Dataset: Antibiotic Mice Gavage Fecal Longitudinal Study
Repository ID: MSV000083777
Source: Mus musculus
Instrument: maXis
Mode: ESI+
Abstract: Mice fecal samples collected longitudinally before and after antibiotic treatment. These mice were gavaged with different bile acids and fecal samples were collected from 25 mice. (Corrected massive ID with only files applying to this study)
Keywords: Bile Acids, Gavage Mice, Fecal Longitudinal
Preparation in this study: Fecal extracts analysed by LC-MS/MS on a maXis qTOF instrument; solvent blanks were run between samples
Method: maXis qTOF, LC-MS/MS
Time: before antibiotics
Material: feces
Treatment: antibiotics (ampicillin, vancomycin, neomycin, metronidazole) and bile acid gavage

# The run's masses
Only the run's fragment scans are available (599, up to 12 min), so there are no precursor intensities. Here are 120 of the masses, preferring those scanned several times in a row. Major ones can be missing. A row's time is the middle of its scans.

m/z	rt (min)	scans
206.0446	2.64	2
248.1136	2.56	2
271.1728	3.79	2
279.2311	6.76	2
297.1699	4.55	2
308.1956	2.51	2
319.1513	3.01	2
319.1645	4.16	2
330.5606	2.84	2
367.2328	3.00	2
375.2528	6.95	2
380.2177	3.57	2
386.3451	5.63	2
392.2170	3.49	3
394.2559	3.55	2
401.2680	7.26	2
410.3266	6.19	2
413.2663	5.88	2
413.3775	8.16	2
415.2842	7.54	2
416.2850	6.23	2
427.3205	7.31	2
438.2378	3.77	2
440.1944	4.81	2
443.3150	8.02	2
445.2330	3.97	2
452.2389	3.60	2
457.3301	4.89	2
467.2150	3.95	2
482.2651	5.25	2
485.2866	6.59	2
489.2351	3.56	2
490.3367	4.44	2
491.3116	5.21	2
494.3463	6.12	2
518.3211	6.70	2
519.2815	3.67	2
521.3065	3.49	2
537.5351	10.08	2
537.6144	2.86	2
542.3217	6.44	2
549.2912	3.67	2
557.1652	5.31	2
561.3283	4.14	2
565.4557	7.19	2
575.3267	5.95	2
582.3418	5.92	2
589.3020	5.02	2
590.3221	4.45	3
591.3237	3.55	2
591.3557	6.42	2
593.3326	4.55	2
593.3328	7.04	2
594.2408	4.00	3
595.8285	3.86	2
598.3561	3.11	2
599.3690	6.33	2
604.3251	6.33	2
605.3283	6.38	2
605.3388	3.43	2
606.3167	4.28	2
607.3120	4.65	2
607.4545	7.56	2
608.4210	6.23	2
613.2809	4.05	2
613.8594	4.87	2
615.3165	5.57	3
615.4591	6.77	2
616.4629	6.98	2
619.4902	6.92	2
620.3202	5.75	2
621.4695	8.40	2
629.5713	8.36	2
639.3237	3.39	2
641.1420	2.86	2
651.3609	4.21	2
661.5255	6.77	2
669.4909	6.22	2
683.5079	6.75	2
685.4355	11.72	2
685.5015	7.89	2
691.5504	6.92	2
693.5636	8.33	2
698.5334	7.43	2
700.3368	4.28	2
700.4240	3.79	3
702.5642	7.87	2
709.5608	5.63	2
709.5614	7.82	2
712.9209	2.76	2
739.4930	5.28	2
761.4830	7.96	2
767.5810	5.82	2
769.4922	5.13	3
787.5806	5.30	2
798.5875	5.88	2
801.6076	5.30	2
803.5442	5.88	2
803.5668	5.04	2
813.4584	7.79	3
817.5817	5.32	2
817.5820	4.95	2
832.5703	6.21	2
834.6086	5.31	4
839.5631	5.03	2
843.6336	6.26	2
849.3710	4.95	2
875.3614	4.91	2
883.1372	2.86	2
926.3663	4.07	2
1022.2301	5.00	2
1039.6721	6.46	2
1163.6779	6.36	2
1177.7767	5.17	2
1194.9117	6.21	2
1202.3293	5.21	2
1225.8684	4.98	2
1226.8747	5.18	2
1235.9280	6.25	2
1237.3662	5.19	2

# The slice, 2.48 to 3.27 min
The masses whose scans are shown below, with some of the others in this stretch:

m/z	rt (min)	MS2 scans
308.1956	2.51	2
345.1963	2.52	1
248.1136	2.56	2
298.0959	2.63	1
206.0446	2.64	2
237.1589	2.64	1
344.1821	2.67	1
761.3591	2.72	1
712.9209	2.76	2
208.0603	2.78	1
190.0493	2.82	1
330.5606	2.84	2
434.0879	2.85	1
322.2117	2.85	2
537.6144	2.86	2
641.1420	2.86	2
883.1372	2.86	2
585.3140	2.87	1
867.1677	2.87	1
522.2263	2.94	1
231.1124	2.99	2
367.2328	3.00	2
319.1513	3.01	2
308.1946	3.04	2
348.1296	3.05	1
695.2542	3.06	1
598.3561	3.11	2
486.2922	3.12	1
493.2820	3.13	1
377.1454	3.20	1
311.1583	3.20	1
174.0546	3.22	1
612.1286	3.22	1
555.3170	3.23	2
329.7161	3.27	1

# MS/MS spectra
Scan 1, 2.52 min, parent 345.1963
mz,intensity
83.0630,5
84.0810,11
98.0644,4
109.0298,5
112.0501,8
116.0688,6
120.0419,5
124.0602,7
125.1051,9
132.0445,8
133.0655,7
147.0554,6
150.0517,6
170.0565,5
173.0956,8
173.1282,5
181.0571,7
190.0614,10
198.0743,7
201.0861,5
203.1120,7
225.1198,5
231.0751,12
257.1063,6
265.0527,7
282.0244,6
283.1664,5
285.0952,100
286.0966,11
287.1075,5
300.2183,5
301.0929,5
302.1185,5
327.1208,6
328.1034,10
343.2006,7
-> Low-mass fragments fit 112.0501 C4H6N3O+, 84.0810 C5H10N+.

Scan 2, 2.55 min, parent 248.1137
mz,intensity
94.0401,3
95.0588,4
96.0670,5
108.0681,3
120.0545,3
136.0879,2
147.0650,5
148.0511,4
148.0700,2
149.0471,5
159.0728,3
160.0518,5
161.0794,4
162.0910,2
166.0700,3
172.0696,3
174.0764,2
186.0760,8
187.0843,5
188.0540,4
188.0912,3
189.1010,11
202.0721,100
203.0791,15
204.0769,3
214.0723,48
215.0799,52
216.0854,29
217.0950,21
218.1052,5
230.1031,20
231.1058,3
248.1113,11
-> Tentative composition C11H14N5O2+. (p = 0.57).
Assigned peaks: 248.1113: C11H14N5O2+ (precursor); 230.1031: C11H12N5O+ loss of H2O; 217.0950: C10H11N5O+•; 215.0799: C10H9N5O+•; 214.0723: C10H8N5O+; 203.0791: C9H9N5O+•; 202.0721: C9H8N5O+ loss of C2H6O; 186.0760: C9H8N5+ loss of C2H6O2
Possible structures for C11H13N5O2 [M+H]+ (probability): CC(CO)c1cn2c3nc[nH]c3c(=O)n(C)c2n1 (in silico), p=0.15; something else, p=0.85

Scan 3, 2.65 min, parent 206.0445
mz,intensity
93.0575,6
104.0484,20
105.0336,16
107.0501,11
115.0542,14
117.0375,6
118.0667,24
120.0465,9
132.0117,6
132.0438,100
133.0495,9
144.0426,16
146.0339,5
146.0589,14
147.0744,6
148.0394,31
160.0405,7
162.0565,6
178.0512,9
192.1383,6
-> Tentative composition C10H8NO4+. The call may need more than this one scan. (p = 0.71).
Assigned peaks: 148.0394: C8H6NO2+ loss of C2H2O2; 132.0438: C8H6NO+ loss of C2H2O3; 115.0542: C9H7+ loss of CHNO4; 105.0336: C7H5O+ loss of C3H3NO3; 104.0484: C7H6N+ loss of C3H2O4
Possible structures for C10H7NO4 [M+H]+ (probability): xanthurenic acid, O=C(O)c1cc(O)c2cccc(O)c2n1, p=0.47; something else, p=0.53

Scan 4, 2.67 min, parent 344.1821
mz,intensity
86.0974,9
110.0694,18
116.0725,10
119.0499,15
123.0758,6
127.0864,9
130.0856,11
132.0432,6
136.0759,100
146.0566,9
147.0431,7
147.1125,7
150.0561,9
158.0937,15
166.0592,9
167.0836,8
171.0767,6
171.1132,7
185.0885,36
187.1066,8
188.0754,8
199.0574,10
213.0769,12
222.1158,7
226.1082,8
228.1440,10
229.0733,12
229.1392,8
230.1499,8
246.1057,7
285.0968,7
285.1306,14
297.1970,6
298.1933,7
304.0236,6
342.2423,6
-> Tentative composition C18H27NNaO4+. (p = 0.55).
Assigned peaks: 230.1499: C13H21NNaO+ loss of C5H6O3; 229.1392: C10H22NaO4+ loss of C8H5N; 226.1082: C11H16NO4+ loss of C7H11Na; 213.0769: C11H12NNaO2+•; 171.0767: C10H12NaO+ loss of C8H15NO3; 158.0937: C9H13NNa+ loss of C9H14O4; 147.0431: C9H7O2+ loss of C9H20NNaO2; 146.0566: C7H9NNaO+ loss of C11H18O3; 136.0759: C8H10NO+; 132.0432: C8H6NO+; 130.0856: C6H12NO2+; 119.0499: C8H7O+
Possible structures for C18H27NO4 [M+Na]+ (probability): N-(7-methyl)octanoyl tyrosine, CC(C)CCCCCC(=O)NC(Cc1ccc(O)cc1)C(=O)O, p=0.22; Tyr-C9:0, CCCCCCCCC(=O)NC(Cc1ccc(O)cc1)C(=O)O, p=0.07; something else, p=0.71

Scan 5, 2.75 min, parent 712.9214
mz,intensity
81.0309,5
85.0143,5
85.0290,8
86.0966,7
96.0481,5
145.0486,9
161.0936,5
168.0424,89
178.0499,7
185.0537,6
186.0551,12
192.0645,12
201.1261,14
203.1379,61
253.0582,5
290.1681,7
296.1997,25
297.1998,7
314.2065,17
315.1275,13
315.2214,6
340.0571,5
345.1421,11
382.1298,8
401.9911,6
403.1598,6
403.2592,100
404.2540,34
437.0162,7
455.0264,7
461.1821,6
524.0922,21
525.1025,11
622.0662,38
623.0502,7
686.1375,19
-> Low-mass fragments fit 86.0966 C5H12N+, 85.0290 C4H5O2+.

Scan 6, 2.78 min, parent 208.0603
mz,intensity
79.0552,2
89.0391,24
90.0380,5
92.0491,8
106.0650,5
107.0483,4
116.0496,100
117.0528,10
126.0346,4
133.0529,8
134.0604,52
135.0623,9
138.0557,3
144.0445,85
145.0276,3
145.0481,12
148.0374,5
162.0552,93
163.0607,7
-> Ion formula C10H10NO4+; adduct and structure open. (p = 1.00). Likely class: Indoles and derivatives.
Assigned peaks: 162.0552: C9H8NO2+ loss of CH2O2; 144.0445: C9H6NO+ loss of CH2O2 + H2O; 134.0604: C8H8NO+ loss of C2H2O3; 116.0496: C8H6N+ loss of C2H4O4; 107.0483: C7H7O+ loss of C3H3NO3; 106.0650: C7H8N+ loss of C3H2O4; 92.0491: C6H6N+ loss of C4H4O4; 89.0391: C7H5+ loss of C3H5NO4

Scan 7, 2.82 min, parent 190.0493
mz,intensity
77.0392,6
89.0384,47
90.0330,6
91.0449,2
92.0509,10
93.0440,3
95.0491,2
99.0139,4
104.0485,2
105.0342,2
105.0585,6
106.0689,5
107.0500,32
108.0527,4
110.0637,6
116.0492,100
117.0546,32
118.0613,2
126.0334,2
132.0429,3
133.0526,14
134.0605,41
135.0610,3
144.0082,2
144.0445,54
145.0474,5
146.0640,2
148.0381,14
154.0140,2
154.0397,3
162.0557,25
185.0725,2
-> Ion formula C10H8NO3+; adduct and structure open. (p = 1.00).
Assigned peaks: 162.0557: C9H8NO2+ loss of CO; 148.0381: C8H6NO2+ loss of C2H2O; 144.0445: C9H6NO+ loss of CH2O2; 134.0605: C8H8NO+ loss of C2O2; 133.0526: C8H7NO+•; 116.0492: C8H6N+ loss of C2H2O3; 107.0500: C7H7O+ loss of C3HNO2; 90.0330: C6H4N+ loss of C4H4O3; 89.0384: C7H5+ loss of C3H3NO3; 77.0392: C6H5+ loss of C4H3NO3

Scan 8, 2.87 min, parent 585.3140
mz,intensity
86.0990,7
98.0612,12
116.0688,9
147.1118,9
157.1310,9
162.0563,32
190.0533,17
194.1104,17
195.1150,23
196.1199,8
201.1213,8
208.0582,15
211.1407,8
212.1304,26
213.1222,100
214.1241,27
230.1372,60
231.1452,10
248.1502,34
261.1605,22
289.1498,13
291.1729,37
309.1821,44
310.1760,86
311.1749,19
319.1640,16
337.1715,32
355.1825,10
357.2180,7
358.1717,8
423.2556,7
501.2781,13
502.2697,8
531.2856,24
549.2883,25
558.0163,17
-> Likely formula C27H44N4O10 ([M+H]+, ion C27H45N4O10+). (p = 0.82).
Assigned peaks: 549.2883: C27H41N4O8+ loss of 2 H2O; 501.2781: C24H41N2O9+ loss of C3H4N2O; 423.2556: C20H39O9+ loss of C7H6N4O; 358.1717: C13H28NO10+; 357.2180: C21H29N2O3+; 355.1825: C12H27N4O8+; 337.1715: C12H25N4O7+; 319.1640: C17H23N2O4+; 311.1749: C19H23N2O2+; 310.1760: C15H24N3O4+; 309.1821: C16H25N2O4+; 291.1729: C21H23O+; 289.1498: C11H21N4O5+; 261.1605: C15H21N2O2+; 248.1502: C11H22NO5+; 231.1452: C9H19N4O3+; 213.1222: C10H17N2O3+; 212.1304: C14H16N2+•; 211.1407: C6H19N4O4+; 147.1118: C6H15N2O2+
Possible structures for C27H44N4O10 [M+H]+ (probability): CC(C)CC(NCC(=O)C(O)C(O)C(O)CO)C(=O)N1CCCC1C(=O)N1CCCC1C(=O)N1CCCC1C(=O)O (in silico), p=0.11; CCC(C)C(NCC(=O)C(O)C(O)C(O)CO)C(=O)N1CCCC1C(=O)N1CCCC1C(=O)N1CCCC1C(=O)O (in silico), p=0.03; something else, p=0.86

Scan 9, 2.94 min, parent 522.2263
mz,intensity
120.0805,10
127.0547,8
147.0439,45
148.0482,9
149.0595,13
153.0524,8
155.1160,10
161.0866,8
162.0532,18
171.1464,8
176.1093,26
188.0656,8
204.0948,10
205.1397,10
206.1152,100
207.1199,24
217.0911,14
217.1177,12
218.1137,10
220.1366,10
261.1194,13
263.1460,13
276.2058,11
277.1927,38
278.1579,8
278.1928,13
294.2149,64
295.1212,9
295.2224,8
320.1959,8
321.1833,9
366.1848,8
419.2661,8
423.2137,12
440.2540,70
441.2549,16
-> Low-mass fragments fit 127.0547 C10H7+, 120.0805 C8H10N+.

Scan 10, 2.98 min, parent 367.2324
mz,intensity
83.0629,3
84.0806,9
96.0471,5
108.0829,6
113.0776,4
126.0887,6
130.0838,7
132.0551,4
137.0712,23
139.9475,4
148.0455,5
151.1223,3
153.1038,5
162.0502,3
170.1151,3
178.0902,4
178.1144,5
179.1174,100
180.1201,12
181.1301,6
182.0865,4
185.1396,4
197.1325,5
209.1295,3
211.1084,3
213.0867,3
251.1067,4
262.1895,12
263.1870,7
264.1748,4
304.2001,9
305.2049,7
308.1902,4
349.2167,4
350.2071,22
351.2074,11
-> Tentative composition C18H31N4O4+. (p = 0.57).
Assigned peaks: 350.2071: C18H28N3O4+ loss of NH3; 304.2001: C17H26N3O2+ loss of CH5NO2; 263.1870: C14H23N4O+ loss of C4H8O3; 262.1895: C15H24N3O+ loss of C3H7NO3; 197.1325: C15H17+; 181.1301: C5H17N4O3+ loss of C13H14O; 179.1174: C10H15N2O+ loss of C8H16N2O3; 137.0712: C7H9N2O+; 84.0806: C5H10N+

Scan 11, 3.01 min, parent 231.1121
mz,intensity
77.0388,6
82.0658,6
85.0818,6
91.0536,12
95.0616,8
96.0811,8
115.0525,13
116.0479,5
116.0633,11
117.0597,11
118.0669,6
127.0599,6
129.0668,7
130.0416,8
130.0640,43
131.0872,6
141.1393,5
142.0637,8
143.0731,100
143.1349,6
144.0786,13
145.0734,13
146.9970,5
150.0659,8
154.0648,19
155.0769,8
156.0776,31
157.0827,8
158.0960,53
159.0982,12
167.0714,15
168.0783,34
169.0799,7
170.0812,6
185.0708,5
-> [M+H]+ of C13H14N2O2; a weak lead is Tetrahydroharman-3-carboxylic acid, CC1NC(C(=O)O)Cc2c1[nH]c1ccccc21 or something close to it. A better scan would help confirm this. (p = 0.63).
Assigned peaks: 185.0708: C11H9N2O+ loss of C2H6O; 158.0960: C11H12N+ loss of C2H3NO2; 154.0648: C11H8N+ loss of C2H7NO2; 143.0731: C10H9N+•; 130.0640: C9H8N+ loss of C4H7NO2; 96.0811: C6H10N+ loss of C7H5NO2; 91.0536: C7H7+ loss of C6H8N2O2; 82.0658: C5H8N+ loss of C8H7NO2; 77.0388: C6H5+ loss of C7H10N2O2
Possible structures for C13H14N2O2 [M+H]+ (probability): Tetrahydroharman-3-carboxylic acid, CC1NC(C(=O)O)Cc2c1[nH]c1ccccc21, p=0.44; CC1c2c([nH]c3ccccc23)CNC1C(=O)O, p=0.05; CC1NCC(C(=O)O)c2c1[nH]c1ccccc21, p=0.04; something else, p=0.47

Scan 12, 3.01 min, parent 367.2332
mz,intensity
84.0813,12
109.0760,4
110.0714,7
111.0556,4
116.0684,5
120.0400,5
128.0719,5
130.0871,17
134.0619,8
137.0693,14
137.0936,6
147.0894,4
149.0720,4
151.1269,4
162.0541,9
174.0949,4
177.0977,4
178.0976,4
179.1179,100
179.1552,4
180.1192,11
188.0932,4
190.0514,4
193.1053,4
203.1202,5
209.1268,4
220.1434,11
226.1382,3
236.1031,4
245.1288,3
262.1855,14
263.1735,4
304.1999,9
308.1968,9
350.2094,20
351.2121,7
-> Likely formula C18H30N4O4 ([M+H]+, ion C18H31N4O4+). (p = 0.77).
Assigned peaks: 308.1968: C16H26N3O3+ loss of C2H5NO; 304.1999: C17H26N3O2+ loss of CH5NO2; 220.1434: C12H18N3O+ loss of C6H13NO3; 179.1179: C10H15N2O+ loss of C8H16N2O3; 178.0976: C9H12N3O+ loss of C9H19NO3; 162.0541: C9H8NO2+; 110.0714: C5H8N3+; 109.0760: C6H9N2+; 84.0813: C5H10N+

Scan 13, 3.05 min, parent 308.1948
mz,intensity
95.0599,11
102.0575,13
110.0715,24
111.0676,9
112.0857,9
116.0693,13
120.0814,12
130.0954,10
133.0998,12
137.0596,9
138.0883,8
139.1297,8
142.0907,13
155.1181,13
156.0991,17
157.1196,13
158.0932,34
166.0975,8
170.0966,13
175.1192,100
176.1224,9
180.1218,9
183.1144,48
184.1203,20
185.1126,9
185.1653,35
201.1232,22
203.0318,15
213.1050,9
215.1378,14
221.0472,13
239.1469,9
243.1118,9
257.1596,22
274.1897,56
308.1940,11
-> Low-mass fragments fit 155.1181 C8H15N2O+, 95.0599 C5H7N2+.

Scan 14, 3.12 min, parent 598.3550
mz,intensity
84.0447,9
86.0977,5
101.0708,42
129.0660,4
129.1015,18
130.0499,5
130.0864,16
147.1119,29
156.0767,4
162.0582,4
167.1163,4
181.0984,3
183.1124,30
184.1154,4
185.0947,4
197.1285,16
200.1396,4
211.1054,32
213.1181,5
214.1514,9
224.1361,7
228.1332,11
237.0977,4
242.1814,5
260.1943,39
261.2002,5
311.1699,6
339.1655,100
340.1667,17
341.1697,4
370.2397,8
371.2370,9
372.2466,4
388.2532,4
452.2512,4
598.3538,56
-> Likely formula C27H47N7O8 ([M+H]+, ion C27H48N7O8+). (p = 0.96). Likely class: Polypeptides.
Assigned peaks: 598.3538: C27H48N7O8+ (precursor); 371.2370: C15H35N2O8+; 370.2397: C12H32N7O6+; 339.1655: C15H23N4O5+; 228.1332: C10H18N3O3+; 213.1181: C5H17N4O5+; 197.1285: C10H17N2O2+; 183.1124: C9H15N2O2+; 147.1119: C6H15N2O2+; 130.0864: C6H12NO2+; 130.0499: C5H8NO3+; 129.1015: C6H13N2O+; 129.0660: C5H9N2O2+; 101.0708: C4H9N2O+; 84.0447: C4H6NO+
Possible structures for C27H47N7O8 [M+H]+ (probability): CC(C)CC(NC(=O)C(CCC(N)=O)NC(=O)C(NC(=O)C1CCC(=O)N1)C(C)C)C(=O)NC(CCCCN)C(=O)O (in silico), p=0.08; CCC(C)C(NC(=O)C(CCC(N)=O)NC(=O)C(NC(=O)C1CCC(=O)N1)C(C)C)C(=O)NC(CCCCN)C(=O)O (in silico), p=0.05; something else, p=0.87

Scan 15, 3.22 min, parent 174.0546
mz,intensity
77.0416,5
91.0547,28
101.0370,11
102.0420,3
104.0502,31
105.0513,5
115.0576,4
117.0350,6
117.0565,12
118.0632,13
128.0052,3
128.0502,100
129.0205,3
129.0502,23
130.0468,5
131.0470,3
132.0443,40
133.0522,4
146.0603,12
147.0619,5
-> Ion formula C10H8NO2+; adduct and structure open. (p = 1.00). Likely class: Indoles and derivatives.
Assigned peaks: 146.0603: C9H8NO+ loss of CO; 132.0443: C8H6NO+ loss of C2H2O; 128.0502: C9H6N+ loss of CH2O2; 117.0565: C8H7N+•; 104.0502: C7H6N+ loss of C3H2O2; 91.0547: C7H7+ loss of C3HNO2

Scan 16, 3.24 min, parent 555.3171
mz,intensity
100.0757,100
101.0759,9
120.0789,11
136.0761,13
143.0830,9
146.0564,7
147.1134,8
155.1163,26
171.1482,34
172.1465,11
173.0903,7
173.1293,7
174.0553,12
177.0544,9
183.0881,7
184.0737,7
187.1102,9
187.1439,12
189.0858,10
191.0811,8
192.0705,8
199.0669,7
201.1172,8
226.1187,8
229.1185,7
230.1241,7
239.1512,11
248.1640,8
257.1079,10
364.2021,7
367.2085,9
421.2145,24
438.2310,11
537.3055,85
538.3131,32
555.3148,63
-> Neutral losses: H2O to 537.3055. Low-mass fragments fit 136.0761 C8H10NO+.

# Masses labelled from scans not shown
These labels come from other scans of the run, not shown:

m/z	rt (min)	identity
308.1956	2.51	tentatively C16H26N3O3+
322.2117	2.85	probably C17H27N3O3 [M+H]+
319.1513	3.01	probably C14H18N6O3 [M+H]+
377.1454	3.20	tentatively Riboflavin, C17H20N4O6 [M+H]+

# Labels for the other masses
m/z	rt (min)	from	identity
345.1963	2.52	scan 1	unassigned
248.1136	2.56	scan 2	tentatively C11H14N5O2+
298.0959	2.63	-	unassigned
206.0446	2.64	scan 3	tentatively C10H8NO4+
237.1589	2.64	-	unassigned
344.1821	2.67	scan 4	tentatively C18H27NNaO4+
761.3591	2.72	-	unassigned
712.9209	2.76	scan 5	unassigned
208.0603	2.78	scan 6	C10H10NO4+
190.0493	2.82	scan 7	C10H8NO3+
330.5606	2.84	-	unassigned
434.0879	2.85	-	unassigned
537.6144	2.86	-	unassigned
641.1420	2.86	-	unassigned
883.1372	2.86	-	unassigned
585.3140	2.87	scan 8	probably C27H44N4O10 [M+H]+
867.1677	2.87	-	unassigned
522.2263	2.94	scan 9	unassigned
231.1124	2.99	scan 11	tentatively Tetrahydroharman-3-carboxylic acid or an isomer, C13H14N2O2 [M+H]+
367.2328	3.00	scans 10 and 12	probably C18H30N4O4 [M+H]+
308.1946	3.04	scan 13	unassigned
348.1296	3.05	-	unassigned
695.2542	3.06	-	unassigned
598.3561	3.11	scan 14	probably C27H47N7O8 [M+H]+
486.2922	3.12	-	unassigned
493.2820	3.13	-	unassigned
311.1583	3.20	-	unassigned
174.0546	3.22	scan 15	C10H8NO2+
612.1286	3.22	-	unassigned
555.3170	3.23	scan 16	unassigned
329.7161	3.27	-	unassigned